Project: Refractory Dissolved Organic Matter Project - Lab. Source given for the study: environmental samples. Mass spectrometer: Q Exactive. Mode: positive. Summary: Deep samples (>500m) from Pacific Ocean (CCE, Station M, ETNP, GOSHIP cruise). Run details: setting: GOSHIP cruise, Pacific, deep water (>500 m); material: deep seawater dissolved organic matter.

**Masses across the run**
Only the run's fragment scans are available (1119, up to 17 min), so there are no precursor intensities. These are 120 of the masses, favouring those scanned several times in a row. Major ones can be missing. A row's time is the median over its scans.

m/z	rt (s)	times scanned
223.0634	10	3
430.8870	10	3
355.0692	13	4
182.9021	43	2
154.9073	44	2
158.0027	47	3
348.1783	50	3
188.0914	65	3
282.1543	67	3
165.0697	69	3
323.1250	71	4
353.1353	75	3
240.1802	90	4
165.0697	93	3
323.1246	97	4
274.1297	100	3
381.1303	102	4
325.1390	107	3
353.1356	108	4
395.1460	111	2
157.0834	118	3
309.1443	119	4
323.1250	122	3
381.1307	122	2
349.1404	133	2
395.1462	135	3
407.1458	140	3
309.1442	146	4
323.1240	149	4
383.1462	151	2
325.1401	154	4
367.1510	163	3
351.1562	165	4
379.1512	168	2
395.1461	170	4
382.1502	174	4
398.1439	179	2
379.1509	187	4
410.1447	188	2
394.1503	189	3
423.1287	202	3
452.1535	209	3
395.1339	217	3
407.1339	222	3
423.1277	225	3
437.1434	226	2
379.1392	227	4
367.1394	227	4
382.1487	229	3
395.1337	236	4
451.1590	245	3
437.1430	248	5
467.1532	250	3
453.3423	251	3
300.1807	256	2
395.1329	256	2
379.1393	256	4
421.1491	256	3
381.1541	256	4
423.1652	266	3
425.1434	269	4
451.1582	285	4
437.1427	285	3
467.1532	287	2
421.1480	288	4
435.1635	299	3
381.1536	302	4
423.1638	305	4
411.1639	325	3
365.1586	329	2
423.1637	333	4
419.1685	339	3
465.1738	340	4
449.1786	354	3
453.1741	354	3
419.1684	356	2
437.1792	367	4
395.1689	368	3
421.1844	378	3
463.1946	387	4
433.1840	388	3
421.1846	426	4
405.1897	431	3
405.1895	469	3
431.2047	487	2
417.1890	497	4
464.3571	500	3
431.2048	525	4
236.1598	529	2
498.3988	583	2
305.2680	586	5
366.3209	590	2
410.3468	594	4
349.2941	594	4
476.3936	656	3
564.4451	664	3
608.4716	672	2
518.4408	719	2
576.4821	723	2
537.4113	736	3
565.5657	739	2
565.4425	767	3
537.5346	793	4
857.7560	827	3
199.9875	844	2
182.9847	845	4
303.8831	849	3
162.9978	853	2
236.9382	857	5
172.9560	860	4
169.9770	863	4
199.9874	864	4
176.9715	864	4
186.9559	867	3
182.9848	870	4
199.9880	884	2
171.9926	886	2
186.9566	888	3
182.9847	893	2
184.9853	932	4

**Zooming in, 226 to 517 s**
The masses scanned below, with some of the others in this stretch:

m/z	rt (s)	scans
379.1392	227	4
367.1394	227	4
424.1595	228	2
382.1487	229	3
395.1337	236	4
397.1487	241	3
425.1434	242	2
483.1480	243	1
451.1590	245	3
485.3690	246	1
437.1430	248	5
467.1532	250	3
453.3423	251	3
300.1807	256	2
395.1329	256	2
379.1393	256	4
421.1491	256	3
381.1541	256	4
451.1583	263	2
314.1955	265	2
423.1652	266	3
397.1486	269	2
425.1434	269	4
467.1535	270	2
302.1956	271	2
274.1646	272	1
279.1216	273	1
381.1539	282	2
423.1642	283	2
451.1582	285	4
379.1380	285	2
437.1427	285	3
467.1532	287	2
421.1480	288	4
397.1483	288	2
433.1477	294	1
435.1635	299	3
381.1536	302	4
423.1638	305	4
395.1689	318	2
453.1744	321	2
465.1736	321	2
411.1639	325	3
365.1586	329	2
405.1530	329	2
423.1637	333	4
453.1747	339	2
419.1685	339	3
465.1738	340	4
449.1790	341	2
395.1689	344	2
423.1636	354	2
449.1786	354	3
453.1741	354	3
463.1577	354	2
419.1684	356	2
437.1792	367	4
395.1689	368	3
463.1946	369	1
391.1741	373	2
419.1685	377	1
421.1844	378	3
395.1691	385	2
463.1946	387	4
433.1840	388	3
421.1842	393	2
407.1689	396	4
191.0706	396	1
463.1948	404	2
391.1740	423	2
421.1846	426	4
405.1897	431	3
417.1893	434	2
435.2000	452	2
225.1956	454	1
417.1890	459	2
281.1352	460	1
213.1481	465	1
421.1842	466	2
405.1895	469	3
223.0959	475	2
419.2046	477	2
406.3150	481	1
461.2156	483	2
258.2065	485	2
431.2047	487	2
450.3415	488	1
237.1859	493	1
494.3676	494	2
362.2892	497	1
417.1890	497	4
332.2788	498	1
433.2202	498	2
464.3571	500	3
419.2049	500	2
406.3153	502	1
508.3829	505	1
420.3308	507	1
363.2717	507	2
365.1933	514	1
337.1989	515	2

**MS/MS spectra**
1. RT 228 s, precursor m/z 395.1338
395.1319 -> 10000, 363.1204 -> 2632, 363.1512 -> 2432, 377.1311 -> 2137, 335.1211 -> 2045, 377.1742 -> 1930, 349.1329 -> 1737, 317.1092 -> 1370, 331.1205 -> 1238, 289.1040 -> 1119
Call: Composition C19H23O9+; not identified further. This scan alone may not settle the call.

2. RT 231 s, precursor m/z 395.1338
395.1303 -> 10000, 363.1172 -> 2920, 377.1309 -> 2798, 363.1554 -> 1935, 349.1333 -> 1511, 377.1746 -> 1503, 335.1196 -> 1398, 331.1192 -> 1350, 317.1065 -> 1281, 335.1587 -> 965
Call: Tentative composition C19H23O9+. This scan alone may not settle the call.

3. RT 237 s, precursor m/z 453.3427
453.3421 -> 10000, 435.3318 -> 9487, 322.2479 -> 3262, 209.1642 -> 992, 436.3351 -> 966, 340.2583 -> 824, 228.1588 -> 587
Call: Tentatively O=C1CCCCCNC(=O)CCCCCNC(=O)CCCCCNC(=O)CCCCCN1 (C24H44N4O4, [M+H]+). Class: Lactams.
Peaks: 453.3421: precursor; 435.3318: C24H43N4O3+; 340.2583: C18H34N3O3+; 322.2479: C18H32N3O2+; 228.1588: C12H22NO3+; 209.1642: C12H21N2O+
Structure candidates for C24H44N4O4 [M+H]+, most likely first: O=C1CCCCCNC(=O)CCCCCNC(=O)CCCCCNC(=O)CCCCCN1 0.65; something else 0.35

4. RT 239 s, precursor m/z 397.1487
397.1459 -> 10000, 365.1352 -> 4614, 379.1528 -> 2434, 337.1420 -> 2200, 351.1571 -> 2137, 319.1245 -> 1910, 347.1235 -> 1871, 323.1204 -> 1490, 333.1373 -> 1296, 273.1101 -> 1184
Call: Tentative composition C19H25O9+. This ion alone may not settle the call.

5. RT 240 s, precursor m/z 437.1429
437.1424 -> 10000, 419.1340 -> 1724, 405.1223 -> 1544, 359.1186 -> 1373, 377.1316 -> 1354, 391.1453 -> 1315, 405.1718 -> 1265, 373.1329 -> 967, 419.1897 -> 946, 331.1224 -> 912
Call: Composition C21H25O10+; not identified further. This scan alone may not settle the call.

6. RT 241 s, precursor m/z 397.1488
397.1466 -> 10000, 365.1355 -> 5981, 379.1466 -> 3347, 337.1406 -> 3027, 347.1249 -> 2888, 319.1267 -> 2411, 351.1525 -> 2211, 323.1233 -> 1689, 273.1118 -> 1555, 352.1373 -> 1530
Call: Tentative composition C19H25O9+. This ion alone may not settle the call.

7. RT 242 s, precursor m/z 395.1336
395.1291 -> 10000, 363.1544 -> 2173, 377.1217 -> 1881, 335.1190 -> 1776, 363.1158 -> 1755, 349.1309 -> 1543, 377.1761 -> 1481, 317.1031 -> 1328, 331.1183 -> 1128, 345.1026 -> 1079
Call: Mass differences fit H2O to 377.1217. Formula: undetermined. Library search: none.

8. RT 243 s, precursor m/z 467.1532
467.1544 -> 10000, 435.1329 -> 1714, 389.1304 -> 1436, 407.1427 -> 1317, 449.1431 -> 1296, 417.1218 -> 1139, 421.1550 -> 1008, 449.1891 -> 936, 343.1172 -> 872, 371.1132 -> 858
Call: Tentative composition C22H27O11+. This scan alone may not settle the call.

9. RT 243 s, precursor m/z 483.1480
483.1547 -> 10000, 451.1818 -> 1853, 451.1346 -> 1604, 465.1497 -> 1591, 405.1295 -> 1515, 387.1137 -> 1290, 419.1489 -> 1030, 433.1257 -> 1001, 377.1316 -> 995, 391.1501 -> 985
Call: Formula: undetermined. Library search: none.

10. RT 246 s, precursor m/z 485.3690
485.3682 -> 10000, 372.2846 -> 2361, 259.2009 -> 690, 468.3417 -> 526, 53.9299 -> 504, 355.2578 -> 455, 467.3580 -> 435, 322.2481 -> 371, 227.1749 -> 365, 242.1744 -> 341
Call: Likely formula C25H48N4O5 ([M+H]+, ion C25H49N4O5+).
Peaks: 485.3682: precursor; 468.3417: C25H46N3O5+; 467.3580: C25H47N4O4+; 372.2846: C19H38N3O4+; 355.2578: C19H35N2O4+; 322.2481: C18H32N3O2+; 259.2009: C13H27N2O3+; 242.1744: C13H24NO3+; 227.1749: C12H23N2O2+
Structure candidates for C25H48N4O5 [M+H]+, most likely first: COC(=O)CCCCCNC(=O)CCCCCNC(=O)CCCCCNC(=O)CCCCCN (in silico) 0.21; something else 0.79

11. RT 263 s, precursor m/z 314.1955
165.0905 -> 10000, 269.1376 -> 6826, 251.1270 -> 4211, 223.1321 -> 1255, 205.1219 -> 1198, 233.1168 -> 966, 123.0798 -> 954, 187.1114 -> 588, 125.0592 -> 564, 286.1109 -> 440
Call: Likely formula C16H24O5 ([M+NH4]+, ion C16H28NO5+).
Peaks: 269.1376: C14H21O5+; 251.1270: C14H19O4+; 233.1168: C14H17O3+; 223.1321: C13H19O3+; 205.1219: C13H17O2+; 187.1114: C13H15O+; 165.0905: C10H13O2+; 125.0592: C7H9O2+; 123.0798: C8H11O+

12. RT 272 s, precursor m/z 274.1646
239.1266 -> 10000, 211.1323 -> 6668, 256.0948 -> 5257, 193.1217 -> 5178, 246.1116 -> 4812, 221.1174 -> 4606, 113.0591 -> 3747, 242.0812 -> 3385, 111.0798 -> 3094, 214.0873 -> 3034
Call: Likely formula C13H20O5 ([M+NH4]+, ion C13H24NO5+). This scan alone may not settle the call.
Peaks: 239.1266: C13H19O4+; 211.1323: C12H19O3+; 193.1217: C12H17O2+; 113.0591: C6H9O2+; 111.0798: C7H11O+

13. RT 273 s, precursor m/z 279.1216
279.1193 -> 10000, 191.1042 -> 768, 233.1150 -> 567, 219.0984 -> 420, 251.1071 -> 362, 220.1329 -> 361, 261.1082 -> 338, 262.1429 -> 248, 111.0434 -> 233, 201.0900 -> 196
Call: Mass differences fit CH2O2 to 233.1150. Small ions: 111.0434 C6H7O2+. Formula: undetermined. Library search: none.

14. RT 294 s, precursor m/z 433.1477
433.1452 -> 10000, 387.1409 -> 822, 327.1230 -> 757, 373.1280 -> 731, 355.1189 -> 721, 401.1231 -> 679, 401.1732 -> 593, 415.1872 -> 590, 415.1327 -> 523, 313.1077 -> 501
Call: Composition C22H25O9+; not identified further.

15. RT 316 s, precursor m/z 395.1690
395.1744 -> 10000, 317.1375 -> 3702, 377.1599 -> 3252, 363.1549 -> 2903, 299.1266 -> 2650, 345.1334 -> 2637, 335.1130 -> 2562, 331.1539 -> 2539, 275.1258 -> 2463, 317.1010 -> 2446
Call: Likely formula C20H26O8 ([M+H]+, ion C20H27O8+).
Peaks: 331.1539: C19H23O5+; 317.1375: C18H21O5+; 317.1010: C17H17O6+; 299.1266: C18H19O4+; 275.1258: C16H19O4+

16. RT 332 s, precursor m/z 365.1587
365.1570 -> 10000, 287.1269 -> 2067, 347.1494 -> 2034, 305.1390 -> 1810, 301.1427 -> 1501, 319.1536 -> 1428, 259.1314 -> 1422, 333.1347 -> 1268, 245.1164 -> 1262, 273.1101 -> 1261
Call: Likely formula C19H24O7 ([M+H]+, ion C19H25O7+).
Peaks: 365.1570: precursor; 319.1536: C18H23O5+; 301.1427: C18H21O4+; 287.1269: C17H19O4+; 273.1101: C16H17O4+; 259.1314: C16H19O3+; 245.1164: C15H17O3+

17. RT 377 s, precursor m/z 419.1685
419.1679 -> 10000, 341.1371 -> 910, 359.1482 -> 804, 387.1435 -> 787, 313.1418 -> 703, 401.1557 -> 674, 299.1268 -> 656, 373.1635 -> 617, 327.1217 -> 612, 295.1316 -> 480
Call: Tentative composition C22H27O8+.
Peaks: 419.1679: precursor; 387.1435: C21H23O7+; 373.1635: C21H25O6+; 359.1482: C20H23O6+; 341.1371: C20H21O5+; 327.1217: C19H19O5+; 313.1418: C19H21O4+; 299.1268: C18H19O4+; 295.1316: C19H19O3+

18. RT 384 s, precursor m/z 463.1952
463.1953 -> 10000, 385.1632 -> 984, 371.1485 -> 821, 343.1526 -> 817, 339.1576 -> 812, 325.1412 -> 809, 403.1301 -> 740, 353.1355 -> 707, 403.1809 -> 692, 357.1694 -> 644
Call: Composition C24H31O9+; not identified further.
Peaks: 463.1953: precursor; 385.1632: C22H25O6+; 371.1485: C21H23O6+; 357.1694: C21H25O5+; 353.1355: C21H21O5+; 343.1526: C20H23O5+; 339.1576: C21H23O4+; 325.1412: C20H21O4+
Structure candidates for C24H30O9 [M+H]+, most likely first: COC(=O)C1CC(OC(C)=O)C(=O)C2C1(C)CCC1C(=O)OC(C(O)c3ccco3)CC12C 0.29; COC(=O)C1CC(OC(C)=O)C(=O)C2C1(C)CCC1C(=O)OC(c3ccoc3CO)CC12C 0.17; C=C(C)C1CC=C2C(=O)OC(CC(C)(O)C=C3C=C(C(=O)OC)C(OC)(C1)O3)C2OC(C)=O 0.04; something else 0.50

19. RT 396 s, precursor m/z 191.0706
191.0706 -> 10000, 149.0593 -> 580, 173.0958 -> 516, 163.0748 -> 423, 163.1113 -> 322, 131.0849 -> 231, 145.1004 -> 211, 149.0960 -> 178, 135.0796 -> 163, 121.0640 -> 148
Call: Composition C11H11O3+; not identified further.
Peaks: 191.0706: precursor; 163.0748: C10H11O2+; 149.0593: C9H9O2+; 135.0796: C9H11O+; 121.0640: C8H9O+

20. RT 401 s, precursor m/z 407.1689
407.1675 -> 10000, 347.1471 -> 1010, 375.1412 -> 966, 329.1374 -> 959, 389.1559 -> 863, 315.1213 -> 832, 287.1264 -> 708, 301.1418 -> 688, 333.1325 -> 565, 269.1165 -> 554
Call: Likely formula C21H26O8 ([M+H]+, ion C21H27O8+).
Peaks: 407.1675: precursor; 375.1412: C20H23O7+; 347.1471: C19H23O6+; 333.1325: C18H21O6+; 329.1374: C19H21O5+; 315.1213: C18H19O5+; 301.1418: C18H21O4+; 287.1264: C17H19O4+; 269.1165: C17H17O3+

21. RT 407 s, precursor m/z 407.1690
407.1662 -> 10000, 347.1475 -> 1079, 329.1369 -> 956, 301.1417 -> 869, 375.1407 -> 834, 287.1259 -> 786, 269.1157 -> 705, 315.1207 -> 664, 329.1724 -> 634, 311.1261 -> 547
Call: Likely formula C21H26O8 ([M+H]+, ion C21H27O8+).
Peaks: 407.1662: precursor; 375.1407: C20H23O7+; 347.1475: C19H23O6+; 329.1724: C20H25O4+; 329.1369: C19H21O5+; 315.1207: C18H19O5+; 311.1261: C19H19O4+; 301.1417: C18H21O4+; 287.1259: C17H19O4+; 269.1157: C17H17O3+

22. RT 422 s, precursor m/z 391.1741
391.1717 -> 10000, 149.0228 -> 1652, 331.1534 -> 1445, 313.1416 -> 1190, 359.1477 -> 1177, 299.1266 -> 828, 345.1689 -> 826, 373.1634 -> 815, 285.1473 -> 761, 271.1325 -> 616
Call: Likely formula C21H26O7 ([M+H]+, ion C21H27O7+).
Peaks: 391.1717: precursor; 373.1634: C21H25O6+; 359.1477: C20H23O6+; 345.1689: C20H25O5+; 331.1534: C19H23O5+; 313.1416: C19H21O4+; 299.1266: C18H19O4+; 285.1473: C18H21O3+; 271.1325: C17H19O3+; 149.0228: C8H5O3+

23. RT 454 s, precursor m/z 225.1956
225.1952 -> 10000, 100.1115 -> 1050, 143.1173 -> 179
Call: Best structure, with high confidence: Dicyclohexylurea, O=C(NC1CCCCC1)NC1CCCCC1 (C13H24N2O, [M+H]+). Class: Organic carbonic acids and derivatives.
Peaks: 225.1952: precursor; 143.1173: C7H15N2O+ (*NC(=O)NC1CCCCC1); 100.1115: C6H14N+ (*NC1CCCCC1)
Structure candidates for C13H24N2O [M+H]+, most likely first: Dicyclohexylurea, O=C(NC1CCCCC1)NC1CCCCC1 0.94; something else 0.06

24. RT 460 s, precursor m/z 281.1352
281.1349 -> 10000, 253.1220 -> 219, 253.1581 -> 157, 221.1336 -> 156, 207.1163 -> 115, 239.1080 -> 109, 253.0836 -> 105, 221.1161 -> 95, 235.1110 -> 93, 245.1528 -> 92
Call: Composition C13H22NaO5+; not identified further. This ion alone may not settle the call.

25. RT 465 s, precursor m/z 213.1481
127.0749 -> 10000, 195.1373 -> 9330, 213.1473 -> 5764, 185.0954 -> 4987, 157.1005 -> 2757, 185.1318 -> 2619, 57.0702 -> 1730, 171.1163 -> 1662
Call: Likely formula C12H20O3 ([M+H]+, ion C12H21O3+).
Peaks: 213.1473: precursor; 195.1373: C12H19O2+; 127.0749: C7H11O2+; 57.0702: C4H9+

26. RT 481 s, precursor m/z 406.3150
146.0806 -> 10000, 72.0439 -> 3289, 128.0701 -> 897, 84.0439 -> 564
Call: Tentative composition C21H44NO6+.
Peaks: 146.0806: C6H12NO3+; 128.0701: C6H10NO2+; 84.0439: C4H6NO+; 72.0439: C3H6NO+

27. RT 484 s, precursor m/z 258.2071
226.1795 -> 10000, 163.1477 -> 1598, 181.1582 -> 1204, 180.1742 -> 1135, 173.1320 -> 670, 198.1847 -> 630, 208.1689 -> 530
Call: Likely formula C14H27NO3 ([M+H]+, ion C14H28NO3+). Class: Fatty Acyls.
Peaks: 226.1795: C13H24NO2+; 208.1689: C13H22NO+; 198.1847: C12H24NO+; 181.1582: C12H21O+; 180.1742: C12H22N+; 173.1320: C13H17+; 163.1477: C12H19+
Structure candidates for C14H27NO3 [M+H]+, most likely first: COC(=O)CCCCCCCCCCCC(N)=O (in silico) 0.09; 14-amino-14-oxotetradecanoic acid, NC(=O)CCCCCCCCCCCCC(=O)O (in silico) 0.03; something else 0.88

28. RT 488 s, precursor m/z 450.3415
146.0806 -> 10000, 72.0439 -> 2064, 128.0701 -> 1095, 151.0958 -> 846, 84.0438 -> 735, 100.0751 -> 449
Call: Composition C23H48NO7+; not identified further. Class: Organooxygen compounds.
Peaks: 151.0958: C6H15O4+; 146.0806: C6H12NO3+; 128.0701: C6H10NO2+; 100.0751: C5H10NO+; 84.0438: C4H6NO+; 72.0439: C3H6NO+

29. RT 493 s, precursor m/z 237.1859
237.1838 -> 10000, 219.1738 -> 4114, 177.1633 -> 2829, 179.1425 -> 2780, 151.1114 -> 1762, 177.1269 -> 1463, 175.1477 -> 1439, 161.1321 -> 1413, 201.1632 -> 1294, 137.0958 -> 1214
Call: Composition C15H25O2+; not identified further. Class: Prenol lipids.
Peaks: 237.1838: precursor; 219.1738: C15H23O+; 201.1632: C15H21+; 179.1425: C12H19O+; 177.1633: C13H21+; 177.1269: C12H17O+; 175.1477: C13H19+; 161.1321: C12H17+; 151.1114: C10H15O+; 137.0958: C9H13O+

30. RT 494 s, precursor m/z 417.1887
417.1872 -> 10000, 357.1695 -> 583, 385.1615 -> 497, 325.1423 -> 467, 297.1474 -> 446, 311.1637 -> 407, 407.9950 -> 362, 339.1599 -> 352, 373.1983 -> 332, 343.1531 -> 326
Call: Composition C23H29O7+; not identified further. May be an in-source fragment.
Peaks: 417.1872: precursor; 385.1615: C22H25O6+; 373.1983: C22H29O5+; 357.1695: C21H25O5+; 343.1531: C20H23O5+; 325.1423: C20H21O4+; 311.1637: C20H23O3+; 297.1474: C19H21O3+

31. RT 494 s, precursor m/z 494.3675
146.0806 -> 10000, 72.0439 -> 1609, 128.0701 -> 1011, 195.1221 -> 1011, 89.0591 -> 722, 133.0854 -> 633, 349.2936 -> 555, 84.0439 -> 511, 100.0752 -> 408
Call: Likely formula C25H51NO8 ([M+H]+, ion C25H52NO8+). Class: Organooxygen compounds.
Peaks: 349.2936: C19H41O5+; 195.1221: C8H19O5+; 146.0806: C6H12NO3+; 133.0854: C6H13O3+; 128.0701: C6H10NO2+; 100.0752: C5H10NO+; 89.0591: C4H9O2+; 84.0439: C4H6NO+; 72.0439: C3H6NO+

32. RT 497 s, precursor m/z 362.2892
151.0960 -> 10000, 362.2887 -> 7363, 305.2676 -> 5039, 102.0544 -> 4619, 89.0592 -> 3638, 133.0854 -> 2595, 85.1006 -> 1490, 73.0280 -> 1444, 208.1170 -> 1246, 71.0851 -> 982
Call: Likely formula C19H39NO5 ([M+H]+, ion C19H40NO5+).
Peaks: 362.2887: precursor; 305.2676: C17H37O4+; 208.1170: C8H18NO5+; 151.0960: C6H15O4+; 102.0544: C4H8NO2+; 85.1006: C6H13+; 73.0280: C3H5O2+; 71.0851: C5H11+
Structure candidates for C19H39NO5 [M+H]+, most likely first: CCCCCCCCCCCOCCOCCOCCOC(=O)CN (in silico) 0.19; something else 0.81

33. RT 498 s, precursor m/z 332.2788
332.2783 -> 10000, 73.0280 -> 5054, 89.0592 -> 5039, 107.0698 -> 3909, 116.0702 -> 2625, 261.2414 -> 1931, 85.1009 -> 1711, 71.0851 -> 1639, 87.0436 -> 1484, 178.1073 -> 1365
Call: Tentative composition C18H38NO4+.
Peaks: 332.2783: precursor; 261.2414: C15H33O3+; 178.1073: C7H16NO4+; 116.0702: C5H10NO2+; 107.0698: C4H11O3+; 87.0436: C4H7O2+; 85.1009: C6H13+; 73.0280: C3H5O2+; 71.0851: C5H11+

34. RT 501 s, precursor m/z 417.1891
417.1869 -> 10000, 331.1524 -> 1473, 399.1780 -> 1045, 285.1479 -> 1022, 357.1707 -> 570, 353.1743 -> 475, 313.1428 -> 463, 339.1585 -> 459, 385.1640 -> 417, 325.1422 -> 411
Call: The ion is best explained as C23H29O7+.
Peaks: 417.1869: precursor; 399.1780: C23H27O6+; 385.1640: C22H25O6+; 353.1743: C22H25O4+; 339.1585: C21H23O4+; 331.1524: C19H23O5+; 325.1422: C20H21O4+; 313.1428: C19H21O4+; 285.1479: C18H21O3+

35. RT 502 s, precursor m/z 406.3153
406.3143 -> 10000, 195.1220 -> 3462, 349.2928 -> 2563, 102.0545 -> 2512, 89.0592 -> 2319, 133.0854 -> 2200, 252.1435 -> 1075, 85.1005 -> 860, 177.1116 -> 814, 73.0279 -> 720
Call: Tentative composition C21H44NO6+.
Peaks: 406.3143: precursor; 349.2928: C19H41O5+; 252.1435: C10H22NO6+; 195.1220: C8H19O5+; 102.0545: C4H8NO2+; 85.1005: C6H13+; 73.0279: C3H5O2+

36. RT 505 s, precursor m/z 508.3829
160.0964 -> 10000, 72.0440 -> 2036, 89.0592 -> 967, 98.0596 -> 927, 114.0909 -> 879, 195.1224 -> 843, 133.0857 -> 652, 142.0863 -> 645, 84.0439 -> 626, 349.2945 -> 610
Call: Ranked ion formulas (unconfirmed): C26H54NO8+, score 0.76. Under C26H54NO8+: assigned product ions: 349.2945 C19H41O5+, 195.1224 C8H19O5+, 160.0964 C7H14NO3+, 133.0857 C6H13O3+, 89.0592 C4H9O2+. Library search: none.

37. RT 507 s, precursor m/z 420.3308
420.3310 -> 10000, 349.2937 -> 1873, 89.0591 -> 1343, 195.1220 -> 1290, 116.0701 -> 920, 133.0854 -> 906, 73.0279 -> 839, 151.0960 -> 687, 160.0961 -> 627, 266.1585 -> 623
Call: Tentative composition C22H46NO6+.
Peaks: 420.3310: precursor; 349.2937: C19H41O5+; 266.1585: C11H24NO6+; 195.1220: C8H19O5+; 160.0961: C7H14NO3+; 151.0960: C6H15O4+; 116.0701: C5H10NO2+; 73.0279: C3H5O2+
Structure candidates for C22H45NO6 [M+H]+, most likely first: CCCCCCCCCCCOCCOCCOCCOCCC(=O)NCCO 0.16; something else 0.84

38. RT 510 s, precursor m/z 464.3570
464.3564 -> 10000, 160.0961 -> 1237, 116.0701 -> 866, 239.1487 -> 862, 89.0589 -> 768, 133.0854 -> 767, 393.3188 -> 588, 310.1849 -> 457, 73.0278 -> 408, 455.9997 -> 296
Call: Likely formula C24H49NO7 ([M+H]+, ion C24H50NO7+).
Peaks: 464.3564: precursor; 393.3188: C21H45O6+; 310.1849: C13H28NO7+; 239.1487: C10H23O6+; 160.0961: C7H14NO3+; 116.0701: C5H10NO2+; 73.0278: C3H5O2+
Structure candidates for C24H49NO7 [M+H]+, most likely first: CCCCCCCCCCCOCCOCCOCCOCCOCCOCCC(N)=O (in silico) 0.19; something else 0.81

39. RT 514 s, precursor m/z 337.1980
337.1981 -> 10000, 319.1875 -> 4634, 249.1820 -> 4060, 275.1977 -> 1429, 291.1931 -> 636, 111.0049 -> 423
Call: Mass differences fit H2O to 319.1875, CH2O2 to 291.1931. Ranked ion formulas (unconfirmed): C17H30NaO5+, score 0.37. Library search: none.

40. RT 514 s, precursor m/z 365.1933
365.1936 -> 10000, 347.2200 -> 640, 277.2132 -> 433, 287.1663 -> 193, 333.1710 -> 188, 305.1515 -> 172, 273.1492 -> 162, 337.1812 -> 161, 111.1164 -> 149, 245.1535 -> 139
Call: Small ions: 111.1164 C8H15+. Formula: undetermined. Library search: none.

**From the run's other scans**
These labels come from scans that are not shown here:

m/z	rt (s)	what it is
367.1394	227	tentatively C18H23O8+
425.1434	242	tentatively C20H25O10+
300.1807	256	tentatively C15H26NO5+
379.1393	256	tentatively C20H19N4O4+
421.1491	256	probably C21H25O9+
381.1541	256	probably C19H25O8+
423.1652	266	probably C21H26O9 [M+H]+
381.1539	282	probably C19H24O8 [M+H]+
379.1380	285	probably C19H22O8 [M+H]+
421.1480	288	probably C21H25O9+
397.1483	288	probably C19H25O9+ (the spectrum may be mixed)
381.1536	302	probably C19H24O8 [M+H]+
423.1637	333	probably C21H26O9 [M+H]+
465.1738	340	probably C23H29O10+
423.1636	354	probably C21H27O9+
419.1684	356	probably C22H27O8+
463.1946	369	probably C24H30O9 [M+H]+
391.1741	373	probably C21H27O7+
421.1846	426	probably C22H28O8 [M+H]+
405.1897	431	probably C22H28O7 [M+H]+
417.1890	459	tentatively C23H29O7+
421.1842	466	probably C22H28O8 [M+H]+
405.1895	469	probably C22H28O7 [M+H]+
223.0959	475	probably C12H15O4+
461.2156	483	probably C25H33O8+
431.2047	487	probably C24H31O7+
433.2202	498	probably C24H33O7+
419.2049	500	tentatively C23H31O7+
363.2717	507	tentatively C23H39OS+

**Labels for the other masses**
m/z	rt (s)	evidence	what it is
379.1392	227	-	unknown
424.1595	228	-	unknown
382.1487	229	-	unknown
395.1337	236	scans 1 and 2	probably C19H23O9+
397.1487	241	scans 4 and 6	tentatively C19H25O9+
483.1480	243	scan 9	unknown
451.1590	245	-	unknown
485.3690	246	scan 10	probably C25H48N4O5 [M+H]+
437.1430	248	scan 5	probably C21H25O10+
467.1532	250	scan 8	tentatively C22H27O11+
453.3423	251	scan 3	tentatively O=C1CCCCCNC(=O)CCCCCNC(=O)CCCCCNC(=O)CCCCCN1, C24H44N4O4 [M+H]+, usually a lab contaminant
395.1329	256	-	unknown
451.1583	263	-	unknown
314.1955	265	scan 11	probably C16H24O5 [M+NH4]+
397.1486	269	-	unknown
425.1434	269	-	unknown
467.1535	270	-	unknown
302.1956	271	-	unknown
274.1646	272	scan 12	probably C13H20O5 [M+NH4]+
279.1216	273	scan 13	unknown
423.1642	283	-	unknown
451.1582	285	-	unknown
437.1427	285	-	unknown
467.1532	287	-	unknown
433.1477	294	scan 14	probably C22H25O9+
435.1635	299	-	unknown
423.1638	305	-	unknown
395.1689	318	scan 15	probably C20H26O8 [M+H]+
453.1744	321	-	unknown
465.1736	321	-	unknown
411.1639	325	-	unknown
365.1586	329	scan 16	probably C19H24O7 [M+H]+
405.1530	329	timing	probably [M+H-H2O]+ of the molecule that gives 423.1637 (C21H26O9)
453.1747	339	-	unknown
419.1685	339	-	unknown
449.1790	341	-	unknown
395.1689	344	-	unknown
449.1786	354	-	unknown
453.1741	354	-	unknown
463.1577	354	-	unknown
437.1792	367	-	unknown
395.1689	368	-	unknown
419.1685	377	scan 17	tentatively C22H27O8+
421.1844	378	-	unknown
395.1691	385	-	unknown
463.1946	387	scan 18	C24H31O9+
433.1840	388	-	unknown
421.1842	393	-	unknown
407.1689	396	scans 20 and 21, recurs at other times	probably C21H26O8 [M+H]+ (perhaps background, or a peak's tail)
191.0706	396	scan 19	C11H11O3+
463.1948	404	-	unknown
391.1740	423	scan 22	probably C21H26O7 [M+H]+
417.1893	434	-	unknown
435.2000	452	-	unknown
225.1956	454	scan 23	Dicyclohexylurea, C13H24N2O [M+H]+, usually a lab contaminant
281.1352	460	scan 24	probably C13H22NaO5+
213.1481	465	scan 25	probably C12H20O3 [M+H]+
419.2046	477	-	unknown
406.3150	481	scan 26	tentatively C21H44NO6+
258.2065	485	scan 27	probably C14H27NO3 [M+H]+
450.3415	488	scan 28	C23H48NO7+
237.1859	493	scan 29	C15H25O2+
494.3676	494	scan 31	probably C25H51NO8 [M+H]+
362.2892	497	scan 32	probably C19H39NO5 [M+H]+
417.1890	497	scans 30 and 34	probably C23H29O7+
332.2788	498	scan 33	tentatively C18H38NO4+, in a PEG-type series, so probably a contaminant
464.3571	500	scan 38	probably C24H49NO7 [M+H]+, in a PEG-type series, so probably a contaminant
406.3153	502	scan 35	tentatively C21H44NO6+
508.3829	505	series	probably a PEG-type polymer or detergent, in a series with steps of C2H4O
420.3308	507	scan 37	tentatively C22H46NO6+, in a PEG-type series, so probably a contaminant
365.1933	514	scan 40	unknown
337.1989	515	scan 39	unknown

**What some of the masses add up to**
- At 333 s, 2 masses probably come from one molecule, C21H26O9: 423.1637 [M+H]+ and 405.1530 [M+H-H2O]+.